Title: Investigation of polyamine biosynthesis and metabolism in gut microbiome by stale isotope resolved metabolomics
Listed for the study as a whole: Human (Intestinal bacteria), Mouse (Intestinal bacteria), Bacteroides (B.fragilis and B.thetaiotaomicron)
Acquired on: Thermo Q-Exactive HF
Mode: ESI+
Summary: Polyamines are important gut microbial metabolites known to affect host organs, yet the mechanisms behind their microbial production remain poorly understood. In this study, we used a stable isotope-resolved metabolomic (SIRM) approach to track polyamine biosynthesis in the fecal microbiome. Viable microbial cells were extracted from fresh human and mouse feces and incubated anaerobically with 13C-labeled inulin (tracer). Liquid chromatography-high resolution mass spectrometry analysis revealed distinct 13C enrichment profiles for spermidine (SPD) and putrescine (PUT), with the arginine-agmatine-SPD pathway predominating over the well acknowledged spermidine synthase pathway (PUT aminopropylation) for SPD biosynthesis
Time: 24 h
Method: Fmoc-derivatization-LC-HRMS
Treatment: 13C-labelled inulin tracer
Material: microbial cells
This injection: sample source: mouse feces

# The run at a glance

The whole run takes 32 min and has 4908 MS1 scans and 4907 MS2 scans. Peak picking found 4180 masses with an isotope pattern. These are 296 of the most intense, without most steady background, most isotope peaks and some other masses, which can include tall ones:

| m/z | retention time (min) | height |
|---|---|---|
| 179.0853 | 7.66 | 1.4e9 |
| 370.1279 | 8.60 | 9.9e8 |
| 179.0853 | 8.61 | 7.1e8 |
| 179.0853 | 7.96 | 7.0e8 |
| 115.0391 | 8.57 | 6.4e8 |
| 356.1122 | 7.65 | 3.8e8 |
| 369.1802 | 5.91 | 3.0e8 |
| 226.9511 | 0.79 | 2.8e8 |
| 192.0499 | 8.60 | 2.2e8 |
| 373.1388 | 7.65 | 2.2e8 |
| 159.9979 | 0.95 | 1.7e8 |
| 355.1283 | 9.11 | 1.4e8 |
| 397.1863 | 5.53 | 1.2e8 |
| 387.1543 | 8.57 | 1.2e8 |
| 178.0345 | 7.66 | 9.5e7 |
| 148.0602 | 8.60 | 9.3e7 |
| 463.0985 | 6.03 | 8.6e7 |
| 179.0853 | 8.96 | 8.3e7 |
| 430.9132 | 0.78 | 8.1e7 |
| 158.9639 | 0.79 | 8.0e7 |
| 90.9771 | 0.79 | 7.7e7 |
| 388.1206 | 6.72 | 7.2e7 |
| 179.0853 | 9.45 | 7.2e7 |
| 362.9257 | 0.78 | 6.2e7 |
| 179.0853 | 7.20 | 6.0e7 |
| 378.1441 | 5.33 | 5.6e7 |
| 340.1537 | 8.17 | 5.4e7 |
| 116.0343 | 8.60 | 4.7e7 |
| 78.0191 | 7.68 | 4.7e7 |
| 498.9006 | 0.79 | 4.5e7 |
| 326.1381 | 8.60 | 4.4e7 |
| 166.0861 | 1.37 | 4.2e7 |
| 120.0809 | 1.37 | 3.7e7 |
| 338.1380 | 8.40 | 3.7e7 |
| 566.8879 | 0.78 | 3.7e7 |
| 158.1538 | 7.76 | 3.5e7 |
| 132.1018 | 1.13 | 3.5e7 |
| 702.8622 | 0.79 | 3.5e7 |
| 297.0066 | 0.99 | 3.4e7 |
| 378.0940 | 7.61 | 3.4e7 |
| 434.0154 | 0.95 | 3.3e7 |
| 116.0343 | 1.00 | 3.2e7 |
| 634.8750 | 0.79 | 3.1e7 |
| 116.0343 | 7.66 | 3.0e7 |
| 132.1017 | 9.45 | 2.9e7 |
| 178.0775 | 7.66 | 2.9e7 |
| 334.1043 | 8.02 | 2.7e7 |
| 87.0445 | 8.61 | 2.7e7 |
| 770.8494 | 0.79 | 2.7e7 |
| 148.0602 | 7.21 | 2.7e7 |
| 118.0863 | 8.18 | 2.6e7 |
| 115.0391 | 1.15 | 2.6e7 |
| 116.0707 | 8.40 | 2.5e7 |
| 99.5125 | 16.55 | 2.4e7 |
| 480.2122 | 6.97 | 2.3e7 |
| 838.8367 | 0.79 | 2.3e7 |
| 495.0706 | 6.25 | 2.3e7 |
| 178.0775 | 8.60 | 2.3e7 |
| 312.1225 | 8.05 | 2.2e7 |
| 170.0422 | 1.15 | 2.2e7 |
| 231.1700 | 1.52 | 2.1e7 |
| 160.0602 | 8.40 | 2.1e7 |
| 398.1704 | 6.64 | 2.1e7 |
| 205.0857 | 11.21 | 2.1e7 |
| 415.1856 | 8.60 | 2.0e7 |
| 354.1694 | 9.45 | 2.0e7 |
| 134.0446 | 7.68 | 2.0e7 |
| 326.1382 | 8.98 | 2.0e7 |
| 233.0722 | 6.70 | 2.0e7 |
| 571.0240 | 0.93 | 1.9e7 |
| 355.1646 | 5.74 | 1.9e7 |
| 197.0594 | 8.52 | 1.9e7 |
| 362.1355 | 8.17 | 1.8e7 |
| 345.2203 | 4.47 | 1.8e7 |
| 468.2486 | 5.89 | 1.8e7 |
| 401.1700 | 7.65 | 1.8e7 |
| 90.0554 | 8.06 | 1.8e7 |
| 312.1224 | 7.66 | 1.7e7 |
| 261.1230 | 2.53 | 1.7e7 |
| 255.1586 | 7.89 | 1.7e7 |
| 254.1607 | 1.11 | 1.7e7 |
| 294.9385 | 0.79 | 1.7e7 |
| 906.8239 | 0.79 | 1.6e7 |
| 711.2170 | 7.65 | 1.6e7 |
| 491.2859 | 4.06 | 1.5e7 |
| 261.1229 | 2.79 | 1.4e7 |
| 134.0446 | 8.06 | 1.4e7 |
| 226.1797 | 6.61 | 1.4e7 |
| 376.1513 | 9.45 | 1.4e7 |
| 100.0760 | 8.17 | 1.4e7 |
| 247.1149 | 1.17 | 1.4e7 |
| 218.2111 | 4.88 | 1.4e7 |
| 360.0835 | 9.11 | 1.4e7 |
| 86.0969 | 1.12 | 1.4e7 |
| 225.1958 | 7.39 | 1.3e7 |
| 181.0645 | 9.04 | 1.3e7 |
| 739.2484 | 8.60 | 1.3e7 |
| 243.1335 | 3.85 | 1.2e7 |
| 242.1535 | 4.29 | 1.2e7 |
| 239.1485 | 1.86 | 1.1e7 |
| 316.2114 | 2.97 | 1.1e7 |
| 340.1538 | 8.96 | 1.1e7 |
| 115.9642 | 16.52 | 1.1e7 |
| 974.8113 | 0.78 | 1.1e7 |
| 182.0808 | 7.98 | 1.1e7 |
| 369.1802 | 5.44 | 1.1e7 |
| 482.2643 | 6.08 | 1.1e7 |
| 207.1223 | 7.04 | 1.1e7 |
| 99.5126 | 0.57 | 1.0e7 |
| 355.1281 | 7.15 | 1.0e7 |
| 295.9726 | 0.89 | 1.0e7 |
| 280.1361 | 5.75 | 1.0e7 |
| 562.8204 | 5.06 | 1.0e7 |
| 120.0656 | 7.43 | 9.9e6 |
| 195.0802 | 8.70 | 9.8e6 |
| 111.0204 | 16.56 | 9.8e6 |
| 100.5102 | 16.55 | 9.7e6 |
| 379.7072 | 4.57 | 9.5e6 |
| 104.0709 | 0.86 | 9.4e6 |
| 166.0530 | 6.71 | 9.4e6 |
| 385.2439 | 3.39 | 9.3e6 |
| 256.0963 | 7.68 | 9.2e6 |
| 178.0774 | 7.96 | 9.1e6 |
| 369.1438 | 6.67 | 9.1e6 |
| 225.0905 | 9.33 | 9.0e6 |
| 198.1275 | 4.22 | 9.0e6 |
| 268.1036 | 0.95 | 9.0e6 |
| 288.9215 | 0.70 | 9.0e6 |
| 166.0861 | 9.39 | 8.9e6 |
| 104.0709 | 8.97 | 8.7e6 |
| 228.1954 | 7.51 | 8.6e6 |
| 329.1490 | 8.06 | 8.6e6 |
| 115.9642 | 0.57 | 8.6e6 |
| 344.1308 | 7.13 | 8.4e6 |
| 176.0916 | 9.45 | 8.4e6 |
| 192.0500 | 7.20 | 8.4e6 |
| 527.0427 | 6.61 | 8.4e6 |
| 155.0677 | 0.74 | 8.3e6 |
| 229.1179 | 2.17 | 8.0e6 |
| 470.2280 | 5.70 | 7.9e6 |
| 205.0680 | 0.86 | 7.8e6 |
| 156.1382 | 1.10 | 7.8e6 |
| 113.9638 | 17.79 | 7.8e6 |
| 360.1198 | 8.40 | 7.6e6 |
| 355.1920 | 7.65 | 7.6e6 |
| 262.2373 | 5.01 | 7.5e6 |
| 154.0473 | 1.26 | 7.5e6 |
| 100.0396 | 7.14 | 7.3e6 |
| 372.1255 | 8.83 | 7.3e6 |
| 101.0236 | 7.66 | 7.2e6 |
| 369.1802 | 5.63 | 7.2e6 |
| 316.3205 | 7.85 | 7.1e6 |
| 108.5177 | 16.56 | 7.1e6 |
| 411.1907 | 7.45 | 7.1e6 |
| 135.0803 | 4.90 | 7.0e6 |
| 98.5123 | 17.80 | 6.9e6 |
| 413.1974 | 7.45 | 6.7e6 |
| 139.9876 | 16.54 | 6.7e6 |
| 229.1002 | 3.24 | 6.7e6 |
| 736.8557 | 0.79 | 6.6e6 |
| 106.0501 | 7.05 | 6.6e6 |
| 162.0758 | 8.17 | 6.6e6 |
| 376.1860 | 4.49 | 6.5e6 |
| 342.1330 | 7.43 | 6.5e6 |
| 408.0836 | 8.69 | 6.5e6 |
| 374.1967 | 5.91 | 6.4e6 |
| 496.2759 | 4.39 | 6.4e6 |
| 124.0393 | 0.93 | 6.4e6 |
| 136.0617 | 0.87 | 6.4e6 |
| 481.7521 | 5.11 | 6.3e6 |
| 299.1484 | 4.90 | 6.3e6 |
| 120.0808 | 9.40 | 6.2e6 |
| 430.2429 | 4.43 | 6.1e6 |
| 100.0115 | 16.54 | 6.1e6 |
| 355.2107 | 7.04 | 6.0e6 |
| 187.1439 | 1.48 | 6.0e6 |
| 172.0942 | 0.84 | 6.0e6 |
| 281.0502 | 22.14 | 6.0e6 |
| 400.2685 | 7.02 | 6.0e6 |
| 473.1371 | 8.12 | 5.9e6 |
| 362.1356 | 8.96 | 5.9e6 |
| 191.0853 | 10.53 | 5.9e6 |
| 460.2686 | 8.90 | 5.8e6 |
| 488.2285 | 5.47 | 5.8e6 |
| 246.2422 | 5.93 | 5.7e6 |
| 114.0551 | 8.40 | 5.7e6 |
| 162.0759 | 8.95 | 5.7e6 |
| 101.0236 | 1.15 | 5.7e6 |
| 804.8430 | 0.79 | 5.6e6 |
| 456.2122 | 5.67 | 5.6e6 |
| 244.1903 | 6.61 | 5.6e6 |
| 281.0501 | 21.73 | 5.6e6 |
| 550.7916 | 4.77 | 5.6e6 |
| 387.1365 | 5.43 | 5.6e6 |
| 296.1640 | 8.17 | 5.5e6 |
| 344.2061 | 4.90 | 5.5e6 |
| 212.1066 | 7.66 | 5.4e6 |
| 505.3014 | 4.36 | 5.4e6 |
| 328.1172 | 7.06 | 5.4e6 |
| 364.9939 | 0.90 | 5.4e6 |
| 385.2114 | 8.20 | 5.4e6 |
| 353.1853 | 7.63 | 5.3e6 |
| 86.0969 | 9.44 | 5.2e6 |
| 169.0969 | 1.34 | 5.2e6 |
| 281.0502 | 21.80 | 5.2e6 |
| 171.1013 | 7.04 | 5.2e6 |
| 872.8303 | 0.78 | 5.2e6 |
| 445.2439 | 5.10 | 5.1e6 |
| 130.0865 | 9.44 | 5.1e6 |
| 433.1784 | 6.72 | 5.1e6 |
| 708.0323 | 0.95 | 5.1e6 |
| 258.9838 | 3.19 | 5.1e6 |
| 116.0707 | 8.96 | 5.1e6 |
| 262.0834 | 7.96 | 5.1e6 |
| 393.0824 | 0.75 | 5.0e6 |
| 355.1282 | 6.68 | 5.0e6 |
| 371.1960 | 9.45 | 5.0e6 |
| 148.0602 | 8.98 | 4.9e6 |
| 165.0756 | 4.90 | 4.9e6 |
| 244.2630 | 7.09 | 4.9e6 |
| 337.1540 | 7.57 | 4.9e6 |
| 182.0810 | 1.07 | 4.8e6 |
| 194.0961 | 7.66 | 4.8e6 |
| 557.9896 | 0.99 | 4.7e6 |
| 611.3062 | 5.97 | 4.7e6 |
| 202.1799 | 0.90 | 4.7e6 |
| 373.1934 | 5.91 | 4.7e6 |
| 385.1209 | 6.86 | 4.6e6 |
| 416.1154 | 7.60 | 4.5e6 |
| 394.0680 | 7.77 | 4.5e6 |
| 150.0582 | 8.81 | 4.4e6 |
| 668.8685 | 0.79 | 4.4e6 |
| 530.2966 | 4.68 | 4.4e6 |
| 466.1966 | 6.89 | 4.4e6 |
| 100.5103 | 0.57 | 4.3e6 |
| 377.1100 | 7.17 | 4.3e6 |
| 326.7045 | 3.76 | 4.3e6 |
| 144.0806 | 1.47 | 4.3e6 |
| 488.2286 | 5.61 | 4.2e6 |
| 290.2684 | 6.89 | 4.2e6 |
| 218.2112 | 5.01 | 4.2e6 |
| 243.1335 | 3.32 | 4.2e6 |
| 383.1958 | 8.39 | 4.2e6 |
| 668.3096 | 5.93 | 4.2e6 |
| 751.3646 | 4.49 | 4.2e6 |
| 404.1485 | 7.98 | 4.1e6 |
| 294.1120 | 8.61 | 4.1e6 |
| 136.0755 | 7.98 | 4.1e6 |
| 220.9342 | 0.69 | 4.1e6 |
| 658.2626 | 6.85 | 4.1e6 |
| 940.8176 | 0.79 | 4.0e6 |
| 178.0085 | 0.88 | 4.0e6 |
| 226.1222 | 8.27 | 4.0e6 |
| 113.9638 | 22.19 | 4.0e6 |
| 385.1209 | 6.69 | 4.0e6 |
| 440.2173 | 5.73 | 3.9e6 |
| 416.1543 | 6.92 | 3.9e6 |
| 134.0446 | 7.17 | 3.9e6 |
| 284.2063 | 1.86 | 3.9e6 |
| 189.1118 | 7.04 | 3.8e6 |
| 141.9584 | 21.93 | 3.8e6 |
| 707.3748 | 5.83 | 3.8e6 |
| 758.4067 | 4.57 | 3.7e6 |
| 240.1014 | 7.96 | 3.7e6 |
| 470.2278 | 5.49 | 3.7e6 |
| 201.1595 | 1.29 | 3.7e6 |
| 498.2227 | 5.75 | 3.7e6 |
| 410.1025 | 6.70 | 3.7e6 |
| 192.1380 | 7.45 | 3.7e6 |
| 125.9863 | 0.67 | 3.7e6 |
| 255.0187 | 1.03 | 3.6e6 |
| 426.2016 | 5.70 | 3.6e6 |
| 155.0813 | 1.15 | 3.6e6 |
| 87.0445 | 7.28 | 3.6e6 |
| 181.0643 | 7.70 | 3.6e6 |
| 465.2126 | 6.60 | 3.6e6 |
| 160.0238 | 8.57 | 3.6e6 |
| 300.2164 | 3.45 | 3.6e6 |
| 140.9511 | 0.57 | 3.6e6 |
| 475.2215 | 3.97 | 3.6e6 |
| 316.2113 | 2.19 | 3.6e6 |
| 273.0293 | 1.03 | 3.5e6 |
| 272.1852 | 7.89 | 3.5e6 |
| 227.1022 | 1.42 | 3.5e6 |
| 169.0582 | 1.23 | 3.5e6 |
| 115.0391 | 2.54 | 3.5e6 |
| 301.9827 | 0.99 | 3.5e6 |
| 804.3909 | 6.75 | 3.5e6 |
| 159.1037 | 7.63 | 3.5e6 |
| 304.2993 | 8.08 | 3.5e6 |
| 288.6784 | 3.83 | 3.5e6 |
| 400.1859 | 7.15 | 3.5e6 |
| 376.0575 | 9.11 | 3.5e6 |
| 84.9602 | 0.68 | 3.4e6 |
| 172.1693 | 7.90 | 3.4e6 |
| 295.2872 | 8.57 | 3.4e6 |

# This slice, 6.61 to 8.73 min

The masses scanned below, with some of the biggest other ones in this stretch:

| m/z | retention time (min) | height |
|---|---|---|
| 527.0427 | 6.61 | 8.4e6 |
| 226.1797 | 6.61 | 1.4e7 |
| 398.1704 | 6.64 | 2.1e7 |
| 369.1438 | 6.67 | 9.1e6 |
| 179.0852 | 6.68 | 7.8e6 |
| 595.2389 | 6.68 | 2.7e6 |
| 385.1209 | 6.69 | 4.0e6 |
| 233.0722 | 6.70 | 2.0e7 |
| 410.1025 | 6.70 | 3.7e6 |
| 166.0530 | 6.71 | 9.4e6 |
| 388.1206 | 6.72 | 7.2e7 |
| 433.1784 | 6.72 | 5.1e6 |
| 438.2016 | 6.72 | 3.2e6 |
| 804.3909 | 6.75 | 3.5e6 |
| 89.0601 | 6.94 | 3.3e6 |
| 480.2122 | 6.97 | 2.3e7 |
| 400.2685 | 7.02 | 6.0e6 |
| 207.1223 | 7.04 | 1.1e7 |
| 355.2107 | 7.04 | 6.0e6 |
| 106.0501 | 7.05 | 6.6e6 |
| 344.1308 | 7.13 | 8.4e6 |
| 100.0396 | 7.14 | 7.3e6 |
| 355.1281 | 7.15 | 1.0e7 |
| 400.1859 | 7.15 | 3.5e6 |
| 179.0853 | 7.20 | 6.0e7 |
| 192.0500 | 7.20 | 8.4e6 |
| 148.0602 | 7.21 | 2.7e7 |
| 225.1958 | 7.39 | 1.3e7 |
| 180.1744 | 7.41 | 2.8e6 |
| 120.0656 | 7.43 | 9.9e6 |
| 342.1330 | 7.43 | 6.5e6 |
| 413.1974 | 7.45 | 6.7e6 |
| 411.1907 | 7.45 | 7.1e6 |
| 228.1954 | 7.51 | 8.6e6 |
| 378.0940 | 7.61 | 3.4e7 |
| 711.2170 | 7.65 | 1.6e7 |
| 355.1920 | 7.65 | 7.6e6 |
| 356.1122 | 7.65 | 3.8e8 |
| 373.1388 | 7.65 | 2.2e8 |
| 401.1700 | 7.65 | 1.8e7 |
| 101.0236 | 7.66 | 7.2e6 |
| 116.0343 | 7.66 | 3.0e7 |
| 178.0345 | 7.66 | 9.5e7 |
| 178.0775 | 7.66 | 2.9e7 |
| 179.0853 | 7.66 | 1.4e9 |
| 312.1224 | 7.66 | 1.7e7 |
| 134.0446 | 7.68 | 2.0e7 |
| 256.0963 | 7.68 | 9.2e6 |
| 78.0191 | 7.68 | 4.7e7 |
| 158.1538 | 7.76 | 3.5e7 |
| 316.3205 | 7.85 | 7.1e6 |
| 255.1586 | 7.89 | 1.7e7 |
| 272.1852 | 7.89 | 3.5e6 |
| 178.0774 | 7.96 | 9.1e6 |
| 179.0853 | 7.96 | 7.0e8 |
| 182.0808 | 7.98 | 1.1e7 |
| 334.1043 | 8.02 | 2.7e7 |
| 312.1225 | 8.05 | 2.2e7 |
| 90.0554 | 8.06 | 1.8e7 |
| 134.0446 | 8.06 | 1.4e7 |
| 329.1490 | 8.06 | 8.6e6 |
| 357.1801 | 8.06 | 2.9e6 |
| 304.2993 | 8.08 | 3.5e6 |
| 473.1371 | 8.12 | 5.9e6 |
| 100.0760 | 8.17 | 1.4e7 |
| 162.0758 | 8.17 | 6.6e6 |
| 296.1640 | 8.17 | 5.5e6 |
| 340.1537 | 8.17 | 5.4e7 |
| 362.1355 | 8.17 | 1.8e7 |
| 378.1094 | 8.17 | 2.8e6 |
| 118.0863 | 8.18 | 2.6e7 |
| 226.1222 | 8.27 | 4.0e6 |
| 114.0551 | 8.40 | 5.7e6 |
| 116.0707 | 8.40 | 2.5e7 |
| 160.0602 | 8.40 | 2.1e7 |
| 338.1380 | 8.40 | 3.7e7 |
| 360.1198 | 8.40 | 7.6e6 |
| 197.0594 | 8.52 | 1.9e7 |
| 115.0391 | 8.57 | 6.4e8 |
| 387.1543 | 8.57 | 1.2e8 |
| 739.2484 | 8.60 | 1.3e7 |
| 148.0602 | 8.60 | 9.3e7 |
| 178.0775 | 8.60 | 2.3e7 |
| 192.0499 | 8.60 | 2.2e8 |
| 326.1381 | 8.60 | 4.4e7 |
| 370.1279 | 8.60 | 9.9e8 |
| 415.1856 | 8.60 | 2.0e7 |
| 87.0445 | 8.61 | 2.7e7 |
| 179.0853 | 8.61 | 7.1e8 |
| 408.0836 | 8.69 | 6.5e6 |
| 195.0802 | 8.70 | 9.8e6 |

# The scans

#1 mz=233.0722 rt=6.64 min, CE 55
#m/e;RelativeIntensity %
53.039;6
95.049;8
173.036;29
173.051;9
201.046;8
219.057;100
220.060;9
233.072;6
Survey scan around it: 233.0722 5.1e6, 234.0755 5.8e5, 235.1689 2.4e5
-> Probably not a sample metabolite as such: calcium adduct ion, CaC11H15NO2+.

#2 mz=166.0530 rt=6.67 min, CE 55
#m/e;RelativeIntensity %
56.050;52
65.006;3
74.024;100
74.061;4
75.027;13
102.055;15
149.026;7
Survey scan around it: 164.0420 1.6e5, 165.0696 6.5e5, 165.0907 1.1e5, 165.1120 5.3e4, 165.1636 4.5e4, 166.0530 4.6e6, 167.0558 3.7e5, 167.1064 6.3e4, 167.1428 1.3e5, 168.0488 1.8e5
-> Likely Methionine sulfoxide, C[S+]([O-])CCC(N)C(=O)O (C5H11NO3S, [M+H]+). Class: Carboxylic acids and derivatives.
Assigned peaks: 149.026 C5H9O3S+ (NH3 lost); 102.055 C4H8NO2+ (piece *CCC(N)C(=O)O); 74.061 C3H8NO+ (C2H4O2S lost); 74.024 C2H4NO2+ (C3H8OS lost); 56.050 C3H6N+ (C2H6O3S lost)
Possible structures for C5H11NO3S [M+H]+ (probability): Methionine sulfoxide, C[S+]([O-])CCC(N)C(=O)O (0.86); not listed (0.14)

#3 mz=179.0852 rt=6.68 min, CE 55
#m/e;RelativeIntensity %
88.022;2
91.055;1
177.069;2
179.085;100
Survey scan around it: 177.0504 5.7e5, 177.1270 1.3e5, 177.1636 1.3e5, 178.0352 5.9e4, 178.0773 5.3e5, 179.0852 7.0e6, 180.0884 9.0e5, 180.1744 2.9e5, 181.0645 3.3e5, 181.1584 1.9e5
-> Best ion formula, uncertain: C14H11+.

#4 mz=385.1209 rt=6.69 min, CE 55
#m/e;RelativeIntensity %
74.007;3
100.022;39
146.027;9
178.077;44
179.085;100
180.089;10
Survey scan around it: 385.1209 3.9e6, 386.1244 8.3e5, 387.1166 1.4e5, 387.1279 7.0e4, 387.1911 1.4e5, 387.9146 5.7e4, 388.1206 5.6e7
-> C20H21N2O4S+; most likely C20H20N2O4S as [M+H]+. No structure assigned.

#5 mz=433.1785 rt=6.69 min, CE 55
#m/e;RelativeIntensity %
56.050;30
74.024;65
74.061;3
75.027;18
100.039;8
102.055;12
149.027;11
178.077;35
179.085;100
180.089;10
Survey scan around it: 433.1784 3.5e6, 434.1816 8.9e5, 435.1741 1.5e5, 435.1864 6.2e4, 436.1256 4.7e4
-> Low-mass fragments fit 102.055 C4H8NO2+, 100.039 C4H6NO2+.

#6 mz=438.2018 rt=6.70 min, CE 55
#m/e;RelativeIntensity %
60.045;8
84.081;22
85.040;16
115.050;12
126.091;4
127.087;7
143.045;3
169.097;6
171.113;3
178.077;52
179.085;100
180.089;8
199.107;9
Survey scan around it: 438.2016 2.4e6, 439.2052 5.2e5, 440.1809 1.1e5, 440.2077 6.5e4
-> C24H28N3O5+; most likely C24H27N3O5 as [M+H]+. No structure assigned. Class: Fluorenes.
Assigned peaks: 199.107 C9H15N2O3+; 179.085 C14H11+; 178.077 C14H10+•; 169.097 C8H13N2O2+; 127.087 C6H11N2O+; 126.091 C7H12NO+; 115.050 C4H7N2O2+; 85.040 C3H5N2O+; 84.081 C5H10N+; 60.045 C2H6NO+

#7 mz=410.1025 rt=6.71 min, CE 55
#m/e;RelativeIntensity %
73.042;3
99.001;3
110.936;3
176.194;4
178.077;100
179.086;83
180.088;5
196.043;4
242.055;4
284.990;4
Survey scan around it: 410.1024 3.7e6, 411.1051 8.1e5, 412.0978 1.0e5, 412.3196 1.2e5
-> [M+Na]+ of C20H21NO5S; best candidate, uncertain: C[S+]([O-])CCC(NC(=O)OCC1c2ccccc2-c2ccccc21)C(=O)O. Class: Fluorenes. Another ion of the same compound would help confirm this.
Assigned peaks: 179.086 C14H11+; 178.077 C14H10+•

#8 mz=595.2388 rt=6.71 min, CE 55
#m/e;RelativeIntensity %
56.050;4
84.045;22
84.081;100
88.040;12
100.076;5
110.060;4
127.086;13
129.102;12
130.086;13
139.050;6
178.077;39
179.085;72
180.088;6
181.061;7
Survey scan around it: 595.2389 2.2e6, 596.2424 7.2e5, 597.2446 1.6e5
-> Low-mass fragments fit 139.050 C6H7N2O2+, 130.086 C6H12NO2+, 129.102 C6H13N2O+, 127.086 C6H11N2O+, 100.076 C5H10NO+, 88.040 C3H6NO2+, 84.081 C5H10N+, 84.045 C4H6NO+.

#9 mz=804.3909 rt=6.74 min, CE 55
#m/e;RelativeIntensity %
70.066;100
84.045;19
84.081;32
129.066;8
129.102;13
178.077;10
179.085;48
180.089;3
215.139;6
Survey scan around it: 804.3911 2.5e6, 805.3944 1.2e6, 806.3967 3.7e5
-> Low-mass fragments fit 129.102 C6H13N2O+, 129.066 C5H9N2O2+, 84.081 C5H10N+, 84.045 C4H6NO+.

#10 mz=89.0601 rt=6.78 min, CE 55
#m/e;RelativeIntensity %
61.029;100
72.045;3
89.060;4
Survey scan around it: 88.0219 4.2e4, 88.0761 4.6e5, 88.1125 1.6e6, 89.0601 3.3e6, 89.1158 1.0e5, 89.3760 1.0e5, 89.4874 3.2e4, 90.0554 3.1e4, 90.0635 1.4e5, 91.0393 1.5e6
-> C4H9O2+; most likely C4H8O2 as [M+H]+. No structure assigned.
Assigned peaks: 89.060 precursor; 61.029 C2H5O2+ (C2H4 lost)
Possible structures for C4H8O2 [M+H]+ (probability): Ethyl acetate, CCOC(C)=O (0.41); 2-methoxy-3-methyloxirane, COC1OC1C (0.05); 2-methyloxetan-2-ol, CC1(O)CCO1 (0.04); not listed (0.50)

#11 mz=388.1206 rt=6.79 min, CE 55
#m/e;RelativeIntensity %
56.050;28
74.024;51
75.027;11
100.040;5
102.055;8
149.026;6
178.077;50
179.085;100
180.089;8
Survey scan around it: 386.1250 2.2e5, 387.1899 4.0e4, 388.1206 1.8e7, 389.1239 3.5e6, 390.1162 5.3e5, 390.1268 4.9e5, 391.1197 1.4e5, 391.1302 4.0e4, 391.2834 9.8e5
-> Comes out with scan 7, and together they fit one molecule, C20H21NO5S, as [M+Na]+ there and [M+H]+ here. [M+H]+ of C20H21NO5S; best candidate, uncertain: C[S+]([O-])CCC(NC(=O)OCC1c2ccccc2-c2ccccc21)C(=O)O.
Assigned peaks: 179.085 C14H11+; 178.077 C14H10+•; 102.055 C4H8NO2+; 100.040 C4H6NO2+; 74.024 C2H4NO2+; 56.050 C3H6N+
Possible structures for C20H21NO5S [M+H]+ (probability): C[S+]([O-])CCC(NC(=O)OCC1c2ccccc2-c2ccccc21)C(=O)O (0.68); not listed (0.32)

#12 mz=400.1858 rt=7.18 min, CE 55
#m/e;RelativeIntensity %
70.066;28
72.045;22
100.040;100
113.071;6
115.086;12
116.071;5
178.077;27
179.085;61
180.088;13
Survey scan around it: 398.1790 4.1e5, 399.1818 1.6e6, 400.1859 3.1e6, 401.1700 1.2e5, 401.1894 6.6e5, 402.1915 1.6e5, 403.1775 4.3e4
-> Low-mass fragments fit 116.071 C5H10NO2+, 115.086 C5H11N2O+, 113.071 C5H9N2O+, 100.040 C4H6NO2+.

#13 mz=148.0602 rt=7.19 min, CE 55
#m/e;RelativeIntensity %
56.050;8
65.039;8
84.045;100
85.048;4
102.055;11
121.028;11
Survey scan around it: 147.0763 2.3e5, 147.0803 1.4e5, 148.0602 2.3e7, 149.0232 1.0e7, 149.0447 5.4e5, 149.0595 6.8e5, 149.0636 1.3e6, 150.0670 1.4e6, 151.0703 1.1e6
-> C5H9NO4, seen as [M+H]+. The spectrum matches glutamic acid, NC(CCC(=O)O)C(=O)O (MSI level 2).
Assigned peaks: 102.055 C4H8NO2+ (CH2O2 lost); 84.045 C4H6NO+ (CH2O2 + H2O lost); 56.050 C3H6N+ (C2H4O4 lost)

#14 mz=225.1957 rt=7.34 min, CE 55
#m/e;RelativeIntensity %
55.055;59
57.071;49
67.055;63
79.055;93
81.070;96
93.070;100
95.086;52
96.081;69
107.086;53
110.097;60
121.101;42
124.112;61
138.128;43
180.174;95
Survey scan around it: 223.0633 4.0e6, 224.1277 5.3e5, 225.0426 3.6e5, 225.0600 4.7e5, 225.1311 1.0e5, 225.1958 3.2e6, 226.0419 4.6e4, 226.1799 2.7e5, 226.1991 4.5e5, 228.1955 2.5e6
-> Best ion formula, uncertain: C13H25N2O+. This spectrum alone may not be enough to confirm it.
Assigned peaks: 180.174 C12H22N+ (CH3NO lost); 138.128 C9H16N+ (C4H9NO lost); 124.112 C8H14N+ (C5H11NO lost); 121.101 C9H13+ (C4H12N2O lost); 110.097 C7H12N+ (C6H13NO lost); 107.086 C8H11+ (C5H14N2O lost); 96.081 C6H10N+ (C7H15NO lost); 95.086 C7H11+ (C6H14N2O lost); 93.070 C7H9+ (C6H16N2O lost); 81.070 C6H9+ (C7H16N2O lost); 79.055 C6H7+ (C7H18N2O lost); 67.055 C5H7+ (C8H18N2O lost); 57.071 C4H9+ (C9H16N2O lost); 55.055 C4H7+ (C9H18N2O lost)

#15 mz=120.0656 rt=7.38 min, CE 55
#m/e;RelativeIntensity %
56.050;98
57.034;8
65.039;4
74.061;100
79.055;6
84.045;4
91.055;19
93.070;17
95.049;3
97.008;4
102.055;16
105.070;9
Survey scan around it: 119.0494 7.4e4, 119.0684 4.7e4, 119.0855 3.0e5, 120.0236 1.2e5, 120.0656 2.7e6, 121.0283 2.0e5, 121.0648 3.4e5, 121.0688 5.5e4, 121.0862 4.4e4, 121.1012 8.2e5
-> C4H10NO3+; most likely C4H9NO3 as [M+H]+. No structure assigned. Class: Carboxylic acids and derivatives.
Assigned peaks: 102.055 C4H8NO2+ (H2O lost); 84.045 C4H6NO+ (2 H2O lost); 74.061 C3H8NO+ (CH2O2 lost); 57.034 C3H5O+ (CH5NO2 lost); 56.050 C3H6N+ (CH2O2 + H2O lost)
Possible structures for C4H9NO3 [M+H]+ (probability): threonine, CC(O)C(N)C(=O)O (0.16); not listed (0.84)

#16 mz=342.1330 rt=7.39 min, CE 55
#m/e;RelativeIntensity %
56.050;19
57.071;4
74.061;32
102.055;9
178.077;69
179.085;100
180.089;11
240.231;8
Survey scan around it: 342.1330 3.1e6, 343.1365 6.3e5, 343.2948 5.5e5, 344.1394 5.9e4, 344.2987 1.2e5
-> Tentatively Fmoc-D-allo-Thr-OH, CC(O)C(NC(=O)OCC1c2ccccc2-c2ccccc21)C(=O)O or a related isomer (C19H19NO5, [M+H]+). Class: Fluorenes.
Assigned peaks: 179.085 C14H11+ (C5H9NO5 lost); 178.077 C14H10+•; 102.055 C4H8NO2+; 74.061 C3H8NO+; 56.050 C3H6N+
Possible structures for C19H19NO5 [M+H]+ (probability): Fmoc-D-allo-Thr-OH, CC(O)C(NC(=O)OCC1c2ccccc2-c2ccccc21)C(=O)O (0.44); Fmoc-N-Me-Ser-OH, CN(C(=O)OCC1c2ccccc2-c2ccccc21)C(CO)C(=O)O (0.11); CC(CO)(NC(=O)OCC1c2ccccc2-c2ccccc21)C(=O)O (0.06); O=C(NC(CCO)C(=O)O)OCC1c2ccccc2-c2ccccc21 (0.03); not listed (0.36)

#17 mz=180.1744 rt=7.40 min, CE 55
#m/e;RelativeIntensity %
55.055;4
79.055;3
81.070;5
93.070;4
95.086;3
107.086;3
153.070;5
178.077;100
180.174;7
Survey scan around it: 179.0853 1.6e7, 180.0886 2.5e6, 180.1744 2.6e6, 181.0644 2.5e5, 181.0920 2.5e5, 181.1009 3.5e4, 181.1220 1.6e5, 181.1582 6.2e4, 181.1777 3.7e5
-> Elutes with scan 14, which has this ion among its fragments, so it may be a piece formed before the scan. From this scan alone: Ion formula C12H22N+; adduct and structure open. The spectrum may be mixed.

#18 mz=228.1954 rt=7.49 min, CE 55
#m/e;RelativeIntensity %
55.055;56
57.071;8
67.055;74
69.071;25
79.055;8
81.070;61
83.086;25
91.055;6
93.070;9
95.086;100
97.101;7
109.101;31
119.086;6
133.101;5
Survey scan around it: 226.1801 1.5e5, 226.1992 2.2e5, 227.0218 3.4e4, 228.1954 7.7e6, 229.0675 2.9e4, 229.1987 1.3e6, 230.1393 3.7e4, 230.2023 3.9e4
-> Ion formula C13H26NO2+; adduct and structure open.
Assigned peaks: 133.101 C10H13+; 119.086 C9H11+; 109.101 C8H13+ (C5H13NO2 lost); 97.101 C7H13+ (C6H13NO2 lost); 95.086 C7H11+ (C6H15NO2 lost); 93.070 C7H9+; 91.055 C7H7+; 83.086 C6H11+ (C7H15NO2 lost); 81.070 C6H9+ (C7H17NO2 lost); 79.055 C6H7+; 69.071 C5H9+ (C8H17NO2 lost); 67.055 C5H7+ (C8H19NO2 lost); 57.071 C4H9+ (C9H17NO2 lost); 55.055 C4H7+ (C9H19NO2 lost)

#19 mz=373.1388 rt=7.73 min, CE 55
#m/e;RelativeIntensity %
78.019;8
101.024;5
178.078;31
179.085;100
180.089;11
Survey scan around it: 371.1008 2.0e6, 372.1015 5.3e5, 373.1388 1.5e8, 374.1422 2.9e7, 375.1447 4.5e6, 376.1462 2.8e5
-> C19H21N2O6+; most likely C19H17NO6 as [M+NH4]+. No structure assigned.
Assigned peaks: 179.085 C14H11+ (C5H10N2O6 lost); 178.078 C14H10+•; 101.024 C4H5O3+; 78.019 CH4NO3+
Possible structures for C19H17NO6 [M+NH4]+ (probability): O=C(O)CCC(=O)NOC(=O)OCC1c2ccccc2-c2ccccc21 (0.17); O=C(O)CCC(=O)ONC(=O)OCC1c2ccccc2-c2ccccc21 (in silico) (0.06); O=C(O)CCC(=O)NOC(=O)OCc1cccc2c1Cc1ccccc1-2 (0.03); not listed (0.74)

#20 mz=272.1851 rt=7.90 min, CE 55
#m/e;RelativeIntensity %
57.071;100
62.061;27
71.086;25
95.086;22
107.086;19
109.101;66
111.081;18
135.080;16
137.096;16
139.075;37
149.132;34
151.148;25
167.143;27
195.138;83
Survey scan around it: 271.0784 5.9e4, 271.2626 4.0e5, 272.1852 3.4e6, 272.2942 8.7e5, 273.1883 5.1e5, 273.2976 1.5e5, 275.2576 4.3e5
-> Ion formula C14H26NO4+; adduct and structure open.
Assigned peaks: 195.138 C12H19O2+ (C2H7NO2 lost); 167.143 C11H19O+ (C3H7NO3 lost); 151.148 C11H19+ (C3H7NO4 lost); 149.132 C11H17+ (C3H9NO4 lost); 139.075 C8H11O2+ (C6H15NO2 lost); 137.096 C9H13O+ (C5H13NO3 lost); 135.080 C9H11O+; 111.081 C7H11O+ (C7H15NO3 lost); 109.101 C8H13+ (C6H13NO4 lost); 107.086 C8H11+ (C6H15NO4 lost); 95.086 C7H11+ (C7H15NO4 lost); 71.086 C5H11+; 57.071 C4H9+

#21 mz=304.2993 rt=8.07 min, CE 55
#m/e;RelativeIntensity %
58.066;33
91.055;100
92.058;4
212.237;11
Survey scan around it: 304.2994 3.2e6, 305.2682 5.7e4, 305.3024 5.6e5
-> [M]+ of C21H38N: Benzododecinium, CCCCCCCCCCCC[N+](C)(C)Cc1ccccc1, or an isomer much like it.
Assigned peaks: 212.237 C14H30N+ (C7H8 lost); 91.055 C7H7+; 58.066 C3H8N+

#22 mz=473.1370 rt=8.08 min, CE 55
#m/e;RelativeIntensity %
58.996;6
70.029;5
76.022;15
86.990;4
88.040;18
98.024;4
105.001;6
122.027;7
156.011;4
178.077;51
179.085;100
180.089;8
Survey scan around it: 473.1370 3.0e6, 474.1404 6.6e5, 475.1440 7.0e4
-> Ion formula C23H25N2O7S+; adduct and structure open.
Assigned peaks: 122.027 C3H8NO2S+; 105.001 C3H5O2S+; 98.024 C4H4NO2+; 88.040 C3H6NO2+; 86.990 C3H3OS+; 76.022 C2H6NS+; 70.029 C3H4NO+; 58.996 C2H3S+

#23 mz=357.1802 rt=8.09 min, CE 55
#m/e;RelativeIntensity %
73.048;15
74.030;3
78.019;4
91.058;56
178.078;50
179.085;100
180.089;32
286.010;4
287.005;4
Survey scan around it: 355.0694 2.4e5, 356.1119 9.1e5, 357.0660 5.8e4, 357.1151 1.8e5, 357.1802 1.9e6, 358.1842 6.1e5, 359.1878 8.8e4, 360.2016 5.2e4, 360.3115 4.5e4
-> Ion formula C20H25N2O4+; adduct and structure open. Another ion of the same compound would help confirm this.
Assigned peaks: 179.085 C14H11+ (C6H14N2O4 lost); 178.078 C14H10+•; 78.019 CH4NO3+

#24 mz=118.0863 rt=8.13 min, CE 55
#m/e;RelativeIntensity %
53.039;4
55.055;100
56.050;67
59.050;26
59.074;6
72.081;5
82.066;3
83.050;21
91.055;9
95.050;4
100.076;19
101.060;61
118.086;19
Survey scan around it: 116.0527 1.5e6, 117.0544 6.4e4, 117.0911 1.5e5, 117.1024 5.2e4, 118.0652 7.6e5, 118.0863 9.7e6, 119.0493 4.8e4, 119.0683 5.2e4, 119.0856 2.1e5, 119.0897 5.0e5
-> Ion formula C5H12NO2+; adduct and structure open.
Assigned peaks: 118.086 precursor; 101.060 C5H9O2+ (NH3 lost); 100.076 C5H10NO+ (H2O lost); 83.050 C5H7O+ (H2O + NH3 lost); 72.081 C4H10N+ (CH2O2 lost); 59.050 C3H7O+ (C2H5NO lost); 56.050 C3H6N+ (C2H6O2 lost); 55.055 C4H7+ (CH5NO2 lost)

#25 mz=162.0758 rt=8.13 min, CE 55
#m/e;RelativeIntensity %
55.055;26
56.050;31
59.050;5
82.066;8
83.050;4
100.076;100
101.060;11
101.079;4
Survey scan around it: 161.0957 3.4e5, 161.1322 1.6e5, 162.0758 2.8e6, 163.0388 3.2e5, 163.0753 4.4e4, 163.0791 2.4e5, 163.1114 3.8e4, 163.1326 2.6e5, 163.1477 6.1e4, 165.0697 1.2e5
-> C6H12NO4+; most likely C6H11NO4 as [M+H]+. No structure assigned.
Assigned peaks: 101.060 C5H9O2+ (CH3NO2 lost); 100.076 C5H10NO+ (CH2O3 lost); 83.050 C5H7O+ (CH5NO3 lost); 82.066 C5H8N+ (CH4O4 lost); 59.050 C3H7O+ (C3H5NO3 lost); 56.050 C3H6N+ (C3H6O4 lost); 55.055 C4H7+ (C2H5NO4 lost)
Possible structures for C6H11NO4 [M+H]+ (probability): 5-(carboxyamino)pentanoic acid, O=C(O)CCCCNC(=O)O (0.18); not listed (0.82)

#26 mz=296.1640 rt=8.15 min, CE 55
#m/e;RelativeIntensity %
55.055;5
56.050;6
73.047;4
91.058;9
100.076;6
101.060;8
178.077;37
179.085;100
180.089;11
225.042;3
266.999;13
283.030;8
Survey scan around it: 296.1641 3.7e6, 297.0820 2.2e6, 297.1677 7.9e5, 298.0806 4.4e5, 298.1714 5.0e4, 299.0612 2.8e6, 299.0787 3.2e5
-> Ion formula C19H22NO2+; adduct and structure open.
Assigned peaks: 179.085 C14H11+ (C5H11NO2 lost); 178.077 C14H10+•; 101.060 C5H9O2+ (C14H13N lost); 100.076 C5H10NO+ (C14H12O lost); 56.050 C3H6N+; 55.055 C4H7+

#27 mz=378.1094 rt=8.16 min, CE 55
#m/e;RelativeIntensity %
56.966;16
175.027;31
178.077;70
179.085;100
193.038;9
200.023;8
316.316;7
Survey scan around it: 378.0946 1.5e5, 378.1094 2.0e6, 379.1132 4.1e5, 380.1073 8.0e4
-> C20H21KNO4+; most likely C20H21NO4 as [M+K]+. No structure assigned. Another ion of the same compound would help confirm this.
Assigned peaks: 179.085 C14H11+ (C6H10KNO4 lost); 175.027 C9H5NO3+•

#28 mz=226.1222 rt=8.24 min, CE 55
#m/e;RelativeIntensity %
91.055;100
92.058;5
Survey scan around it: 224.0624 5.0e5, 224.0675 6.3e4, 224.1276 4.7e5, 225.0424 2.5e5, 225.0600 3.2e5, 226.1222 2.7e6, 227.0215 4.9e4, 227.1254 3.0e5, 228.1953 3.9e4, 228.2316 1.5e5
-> Ion formula C15H16NO+; adduct and structure open.
Assigned peaks: 91.055 C7H7+ (C8H9NO lost)

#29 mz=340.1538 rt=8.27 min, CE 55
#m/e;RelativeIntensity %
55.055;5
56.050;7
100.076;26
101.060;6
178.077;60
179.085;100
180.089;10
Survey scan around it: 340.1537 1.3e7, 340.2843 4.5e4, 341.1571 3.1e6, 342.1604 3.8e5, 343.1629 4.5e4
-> Elutes with scan 27, and the two masses fit one molecule, C20H21NO4, as [M+K]+ there and [M+H]+ here. Tentatively 5-(9H-fluoren-9-ylmethoxycarbonylamino)pentanoic acid, O=C(O)CCCCNC(=O)OCC1c2ccccc2-c2ccccc21 or a related isomer (C20H21NO4, [M+H]+).
Assigned peaks: 179.085 C14H11+ (C6H11NO4 lost); 178.077 C14H10+•; 101.060 C5H9O2+; 100.076 C5H10NO+; 56.050 C3H6N+; 55.055 C4H7+
Possible structures for C20H21NO4 [M+H]+ (probability): 5-(9H-fluoren-9-ylmethoxycarbonylamino)pentanoic acid, O=C(O)CCCCNC(=O)OCC1c2ccccc2-c2ccccc21 (0.42); Fmoc-valine, CC(C)C(NC(=O)OCC1c2ccccc2-c2ccccc21)C(=O)O (0.07); not listed (0.51)

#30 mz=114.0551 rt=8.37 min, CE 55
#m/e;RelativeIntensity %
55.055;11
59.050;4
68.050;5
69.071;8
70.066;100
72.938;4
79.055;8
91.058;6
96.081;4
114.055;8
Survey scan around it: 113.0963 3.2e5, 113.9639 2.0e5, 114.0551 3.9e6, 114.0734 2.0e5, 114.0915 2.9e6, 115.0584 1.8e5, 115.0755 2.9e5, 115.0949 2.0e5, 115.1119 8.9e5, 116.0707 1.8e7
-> C5H8NO2+; most likely C5H7NO2 as [M+H]+. No structure assigned. This scan alone may not settle the call.
Assigned peaks: 114.055 precursor; 70.066 C4H8N+ (CO2 lost); 68.050 C4H6N+ (CH2O2 lost); 55.055 C4H7+ (CHNO2 lost)

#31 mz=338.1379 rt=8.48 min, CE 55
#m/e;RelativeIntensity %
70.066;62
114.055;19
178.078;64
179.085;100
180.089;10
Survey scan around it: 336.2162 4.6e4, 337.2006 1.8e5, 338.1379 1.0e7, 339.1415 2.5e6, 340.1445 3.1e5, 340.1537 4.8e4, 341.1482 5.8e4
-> Ion formula C20H20NO4+; adduct and structure open.
Assigned peaks: 179.085 C14H11+ (C6H9NO4 lost); 178.078 C14H10+•; 114.055 C5H8NO2+; 70.066 C4H8N+

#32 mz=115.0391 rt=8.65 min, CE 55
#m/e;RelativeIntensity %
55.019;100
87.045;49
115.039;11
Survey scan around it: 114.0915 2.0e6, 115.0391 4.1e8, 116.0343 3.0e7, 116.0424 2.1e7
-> Ion formula C5H7O3+; adduct and structure open.
Assigned peaks: 115.039 precursor; 87.045 C4H7O2+ (CO lost); 55.019 C3H3O+ (C2H4O2 lost)
Possible structures for C5H8O4 [M+H-H2O]+ (probability): Glutaric acid, O=C(O)CCCC(=O)O (0.18); 4-Methoxy-4-oxobutanoic acid, COC(=O)CCC(=O)O (0.05); not listed (0.77)

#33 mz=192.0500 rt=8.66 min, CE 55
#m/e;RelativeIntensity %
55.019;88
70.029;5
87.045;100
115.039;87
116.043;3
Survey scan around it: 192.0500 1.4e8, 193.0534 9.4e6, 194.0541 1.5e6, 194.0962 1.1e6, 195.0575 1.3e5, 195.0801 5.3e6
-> Ion formula C6H10NO6+; adduct and structure open.
Assigned peaks: 115.039 C5H7O3+ (CH3NO3 lost); 87.045 C4H7O2+ (C2H3NO4 lost); 70.029 C3H4NO+ (C3H6O5 lost); 55.019 C3H3O+ (C3H7NO5 lost)

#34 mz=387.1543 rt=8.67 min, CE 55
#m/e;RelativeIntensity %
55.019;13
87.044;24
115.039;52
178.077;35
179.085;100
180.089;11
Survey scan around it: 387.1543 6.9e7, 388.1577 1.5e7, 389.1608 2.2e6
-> C20H23N2O6+; most likely C20H19NO6 as [M+NH4]+. No structure assigned.
Assigned peaks: 179.085 C14H11+; 178.077 C14H10+•; 115.039 C5H7O3+; 87.044 C4H7O2+; 55.019 C3H3O+
Possible structures for C20H19NO6 [M+NH4]+ (probability): COC(=O)CCC(=O)ONC(=O)OCC1c2ccccc2-c2ccccc21 (in silico) (0.17); not listed (0.83)

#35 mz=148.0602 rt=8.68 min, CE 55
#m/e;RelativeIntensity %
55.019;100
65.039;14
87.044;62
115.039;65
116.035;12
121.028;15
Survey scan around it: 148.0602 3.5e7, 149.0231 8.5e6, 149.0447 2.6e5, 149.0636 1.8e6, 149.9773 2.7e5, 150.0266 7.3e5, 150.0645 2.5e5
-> C5H10NO4+; most likely C5H9NO4 as [M+H]+. No structure assigned.
Assigned peaks: 116.035 C4H6NO3+ (CH4O lost); 87.044 C4H7O2+ (CH3NO2 lost); 55.019 C3H3O+ (C2H7NO3 lost)
Possible structures for C5H9NO4 [M+H]+ (probability): 4-O-amino 1-O-methyl butanedioate, COC(=O)CCC(=O)ON (0.14); COC(=O)CCC(=O)NO (in silico) (0.05); not listed (0.81)

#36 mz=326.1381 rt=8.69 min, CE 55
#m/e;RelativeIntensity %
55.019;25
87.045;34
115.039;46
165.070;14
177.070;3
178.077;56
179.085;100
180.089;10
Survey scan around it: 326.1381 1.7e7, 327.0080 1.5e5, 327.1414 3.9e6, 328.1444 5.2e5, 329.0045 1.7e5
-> Ion formula C19H20NO4+; adduct and structure open.
Assigned peaks: 179.085 C14H11+ (C5H9NO4 lost); 178.077 C14H10+•; 165.070 C13H9+ (C6H11NO4 lost); 115.039 C5H7O3+; 87.045 C4H7O2+; 55.019 C3H3O+

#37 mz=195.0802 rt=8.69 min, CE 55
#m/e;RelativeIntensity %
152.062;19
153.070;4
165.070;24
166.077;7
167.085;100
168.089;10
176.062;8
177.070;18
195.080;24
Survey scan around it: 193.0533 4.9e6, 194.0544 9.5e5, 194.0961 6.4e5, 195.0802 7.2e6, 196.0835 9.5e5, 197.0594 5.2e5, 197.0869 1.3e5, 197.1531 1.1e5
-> Ion formula C14H11O+; adduct and structure open.
Assigned peaks: 195.080 precursor; 177.070 C14H9+ (H2O lost); 167.085 C13H11+ (CO lost); 165.070 C13H9+ (CH2O lost); 153.070 C12H9+ (C2H2O lost); 152.062 C12H8+•

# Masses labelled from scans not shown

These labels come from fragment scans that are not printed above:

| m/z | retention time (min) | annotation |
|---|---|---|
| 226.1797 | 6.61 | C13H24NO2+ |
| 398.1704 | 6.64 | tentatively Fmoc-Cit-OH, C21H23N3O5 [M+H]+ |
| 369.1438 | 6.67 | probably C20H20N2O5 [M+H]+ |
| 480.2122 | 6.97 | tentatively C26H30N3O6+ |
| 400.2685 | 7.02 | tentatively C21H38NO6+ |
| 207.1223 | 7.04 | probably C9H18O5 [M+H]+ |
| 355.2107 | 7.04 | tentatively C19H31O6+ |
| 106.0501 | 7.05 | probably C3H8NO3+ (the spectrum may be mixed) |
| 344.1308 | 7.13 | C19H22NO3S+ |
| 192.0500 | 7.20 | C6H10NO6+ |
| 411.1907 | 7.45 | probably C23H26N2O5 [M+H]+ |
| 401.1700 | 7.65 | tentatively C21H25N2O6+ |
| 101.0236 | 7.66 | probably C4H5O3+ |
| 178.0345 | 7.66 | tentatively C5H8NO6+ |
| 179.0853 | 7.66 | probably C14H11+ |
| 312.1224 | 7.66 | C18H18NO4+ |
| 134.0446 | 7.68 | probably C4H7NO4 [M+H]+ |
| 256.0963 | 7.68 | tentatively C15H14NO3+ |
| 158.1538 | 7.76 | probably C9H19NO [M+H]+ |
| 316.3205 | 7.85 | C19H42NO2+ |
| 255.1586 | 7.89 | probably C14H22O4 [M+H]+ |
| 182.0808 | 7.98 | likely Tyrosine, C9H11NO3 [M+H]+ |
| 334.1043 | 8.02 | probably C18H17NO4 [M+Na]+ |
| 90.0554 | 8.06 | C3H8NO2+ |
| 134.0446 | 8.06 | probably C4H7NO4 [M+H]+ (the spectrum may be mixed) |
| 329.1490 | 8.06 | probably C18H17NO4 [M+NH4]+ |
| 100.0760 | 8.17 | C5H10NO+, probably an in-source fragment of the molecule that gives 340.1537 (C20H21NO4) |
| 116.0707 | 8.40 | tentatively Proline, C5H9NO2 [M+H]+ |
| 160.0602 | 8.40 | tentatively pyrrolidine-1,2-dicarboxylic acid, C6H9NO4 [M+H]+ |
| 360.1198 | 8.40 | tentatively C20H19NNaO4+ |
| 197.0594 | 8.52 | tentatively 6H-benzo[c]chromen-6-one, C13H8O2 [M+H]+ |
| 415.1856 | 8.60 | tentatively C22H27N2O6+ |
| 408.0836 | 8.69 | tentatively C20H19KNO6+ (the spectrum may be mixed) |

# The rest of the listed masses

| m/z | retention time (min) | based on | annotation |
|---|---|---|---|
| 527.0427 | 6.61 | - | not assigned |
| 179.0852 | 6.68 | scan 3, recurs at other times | tentatively C14H11+ (perhaps background, or a peak's tail) |
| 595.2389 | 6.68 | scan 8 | not assigned |
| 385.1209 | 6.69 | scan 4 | probably C20H20N2O4S [M+H]+ |
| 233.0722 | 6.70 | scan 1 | probably a calcium adduct ion |
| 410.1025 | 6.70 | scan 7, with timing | probably [M+Na]+ of the molecule that gives 388.1206 (C20H21NO5S) |
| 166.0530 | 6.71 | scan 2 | likely Methionine sulfoxide, C5H11NO3S [M+H]+ |
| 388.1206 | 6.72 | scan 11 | tentatively C[S+]([O-])CCC(NC(=O)OCC1c2ccccc2-c2ccccc21)C(=O)O, C20H21NO5S [M+H]+ |
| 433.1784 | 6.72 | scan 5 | not assigned |
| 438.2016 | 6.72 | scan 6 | probably C24H27N3O5 [M+H]+ |
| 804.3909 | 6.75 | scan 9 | not assigned |
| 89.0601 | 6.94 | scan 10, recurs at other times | probably C4H8O2 [M+H]+ (perhaps background, or a peak's tail) |
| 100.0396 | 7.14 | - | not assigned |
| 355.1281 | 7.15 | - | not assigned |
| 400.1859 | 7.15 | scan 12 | not assigned |
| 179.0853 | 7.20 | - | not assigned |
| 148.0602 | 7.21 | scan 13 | putatively glutamic acid, C5H9NO4 [M+H]+ |
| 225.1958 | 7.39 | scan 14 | tentatively C13H25N2O+ |
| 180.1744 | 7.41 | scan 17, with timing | C12H22N+, probably an in-source fragment of the molecule that gives 225.1958 (tentatively C13H25N2O+) |
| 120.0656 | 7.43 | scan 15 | probably C4H9NO3 [M+H]+ |
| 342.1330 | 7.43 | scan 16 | tentatively Fmoc-D-allo-Thr-OH or an isomer, C19H19NO5 [M+H]+ |
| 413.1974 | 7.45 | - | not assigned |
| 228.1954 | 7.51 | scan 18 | C13H26NO2+ |
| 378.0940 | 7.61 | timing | probably [M+Na]+ of the molecule that gives 373.1388 (C19H17NO6) |
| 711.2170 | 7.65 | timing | probably [2M+H]+ of the molecule that gives 373.1388 (C19H17NO6) |
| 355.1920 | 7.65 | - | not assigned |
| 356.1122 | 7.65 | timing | probably [M+H]+ of the molecule that gives 373.1388 (C19H17NO6) |
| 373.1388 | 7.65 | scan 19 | probably C19H17NO6 [M+NH4]+ |
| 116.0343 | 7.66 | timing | probably [M+H-H2O]+ of the molecule that gives 134.0446 (C4H7NO4) |
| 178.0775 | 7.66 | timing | probably an in-source fragment of the molecule that gives 373.1388 (C19H17NO6) |
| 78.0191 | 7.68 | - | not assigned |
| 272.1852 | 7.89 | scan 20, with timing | probably [M+NH4]+ of the molecule that gives 255.1586 (C14H22O4) |
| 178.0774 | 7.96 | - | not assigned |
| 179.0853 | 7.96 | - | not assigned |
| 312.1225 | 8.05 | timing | probably [M+H]+ of the molecule that gives 334.1043 (C18H17NO4) |
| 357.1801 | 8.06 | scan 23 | probably C20H25N2O4+ |
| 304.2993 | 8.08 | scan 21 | Benzododecinium or an isomer, C21H38N [M]+, usually a lab contaminant |
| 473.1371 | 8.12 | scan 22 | C23H25N2O7S+ |
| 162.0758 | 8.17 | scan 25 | probably C6H11NO4 [M+H]+ |
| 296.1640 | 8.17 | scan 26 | C19H22NO2+ |
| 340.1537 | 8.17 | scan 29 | tentatively 5-(9H-fluoren-9-ylmethoxycarbonylamino)pentanoic acid or an isomer, C20H21NO4 [M+H]+ |
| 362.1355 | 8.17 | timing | probably [M+Na]+ of the molecule that gives 340.1537 (C20H21NO4) |
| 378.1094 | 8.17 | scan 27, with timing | probably [M+K]+ of the molecule that gives 340.1537 (C20H21NO4) |
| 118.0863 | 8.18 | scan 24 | C5H12NO2+ |
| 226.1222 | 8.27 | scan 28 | C15H16NO+ |
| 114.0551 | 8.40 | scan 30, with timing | C5H8NO2+, probably an in-source fragment of the molecule that gives 338.1380 (C20H20NO4+) |
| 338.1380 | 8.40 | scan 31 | C20H20NO4+ |
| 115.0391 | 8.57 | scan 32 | C5H7O3+ |
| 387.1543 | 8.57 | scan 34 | probably C20H19NO6 [M+NH4]+ |
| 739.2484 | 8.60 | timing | probably [2M+H]+ of the molecule that gives 387.1543 (C20H19NO6) |
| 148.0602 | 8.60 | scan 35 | probably C5H9NO4 [M+H]+ |
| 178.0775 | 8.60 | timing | probably an in-source fragment of the molecule that gives 387.1543 (C20H19NO6) |
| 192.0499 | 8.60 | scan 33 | C6H10NO6+ |
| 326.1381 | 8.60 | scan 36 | C19H20NO4+ |
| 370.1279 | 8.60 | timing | probably [M+H]+ of the molecule that gives 387.1543 (C20H19NO6) |
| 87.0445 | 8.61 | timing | probably an in-source fragment of the molecule that gives 387.1543 (C20H19NO6) |
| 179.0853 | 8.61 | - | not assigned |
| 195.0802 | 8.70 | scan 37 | C14H11O+ |

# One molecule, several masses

- At 6.72 min, 2 masses probably come from one molecule, tentatively C[S+]([O-])CCC(NC(=O)OCC1c2ccccc2-c2ccccc21)C(=O)O (C20H21NO5S): 388.1206 [M+H]+ and 410.1025 [M+Na]+.
- At 7.65 min, 5 masses probably come from one molecule, C19H17NO6: 373.1388 [M+NH4]+, 356.1122 [M+H]+, 378.0940 [M+Na]+, 711.2170 [2M+H]+ and 178.0775 fragment.
- At 7.68 min, 2 masses probably come from one molecule, C4H7NO4: 134.0446 [M+H]+ and 116.0343 [M+H-H2O]+.
- At 7.89 min, 2 masses probably come from one molecule, C14H22O4: 255.1586 [M+H]+ and 272.1852 [M+NH4]+.
- At 8.02 min, 2 masses probably come from one molecule, C18H17NO4: 334.1043 [M+Na]+ and 312.1225 [M+H]+.
- At 8.17 min, 4 masses probably come from one molecule, tentatively 5-(9H-fluoren-9-ylmethoxycarbonylamino)pentanoic acid or an isomer (C20H21NO4): 340.1537 [M+H]+, 362.1355 [M+Na]+, 378.1094 [M+K]+ and 100.0760 fragment.
- At 8.57 min, 5 masses probably come from one molecule, C20H19NO6: 387.1543 [M+NH4]+, 370.1279 [M+H]+, 739.2484 [2M+H]+, 87.0445 fragment and 178.0775 fragment.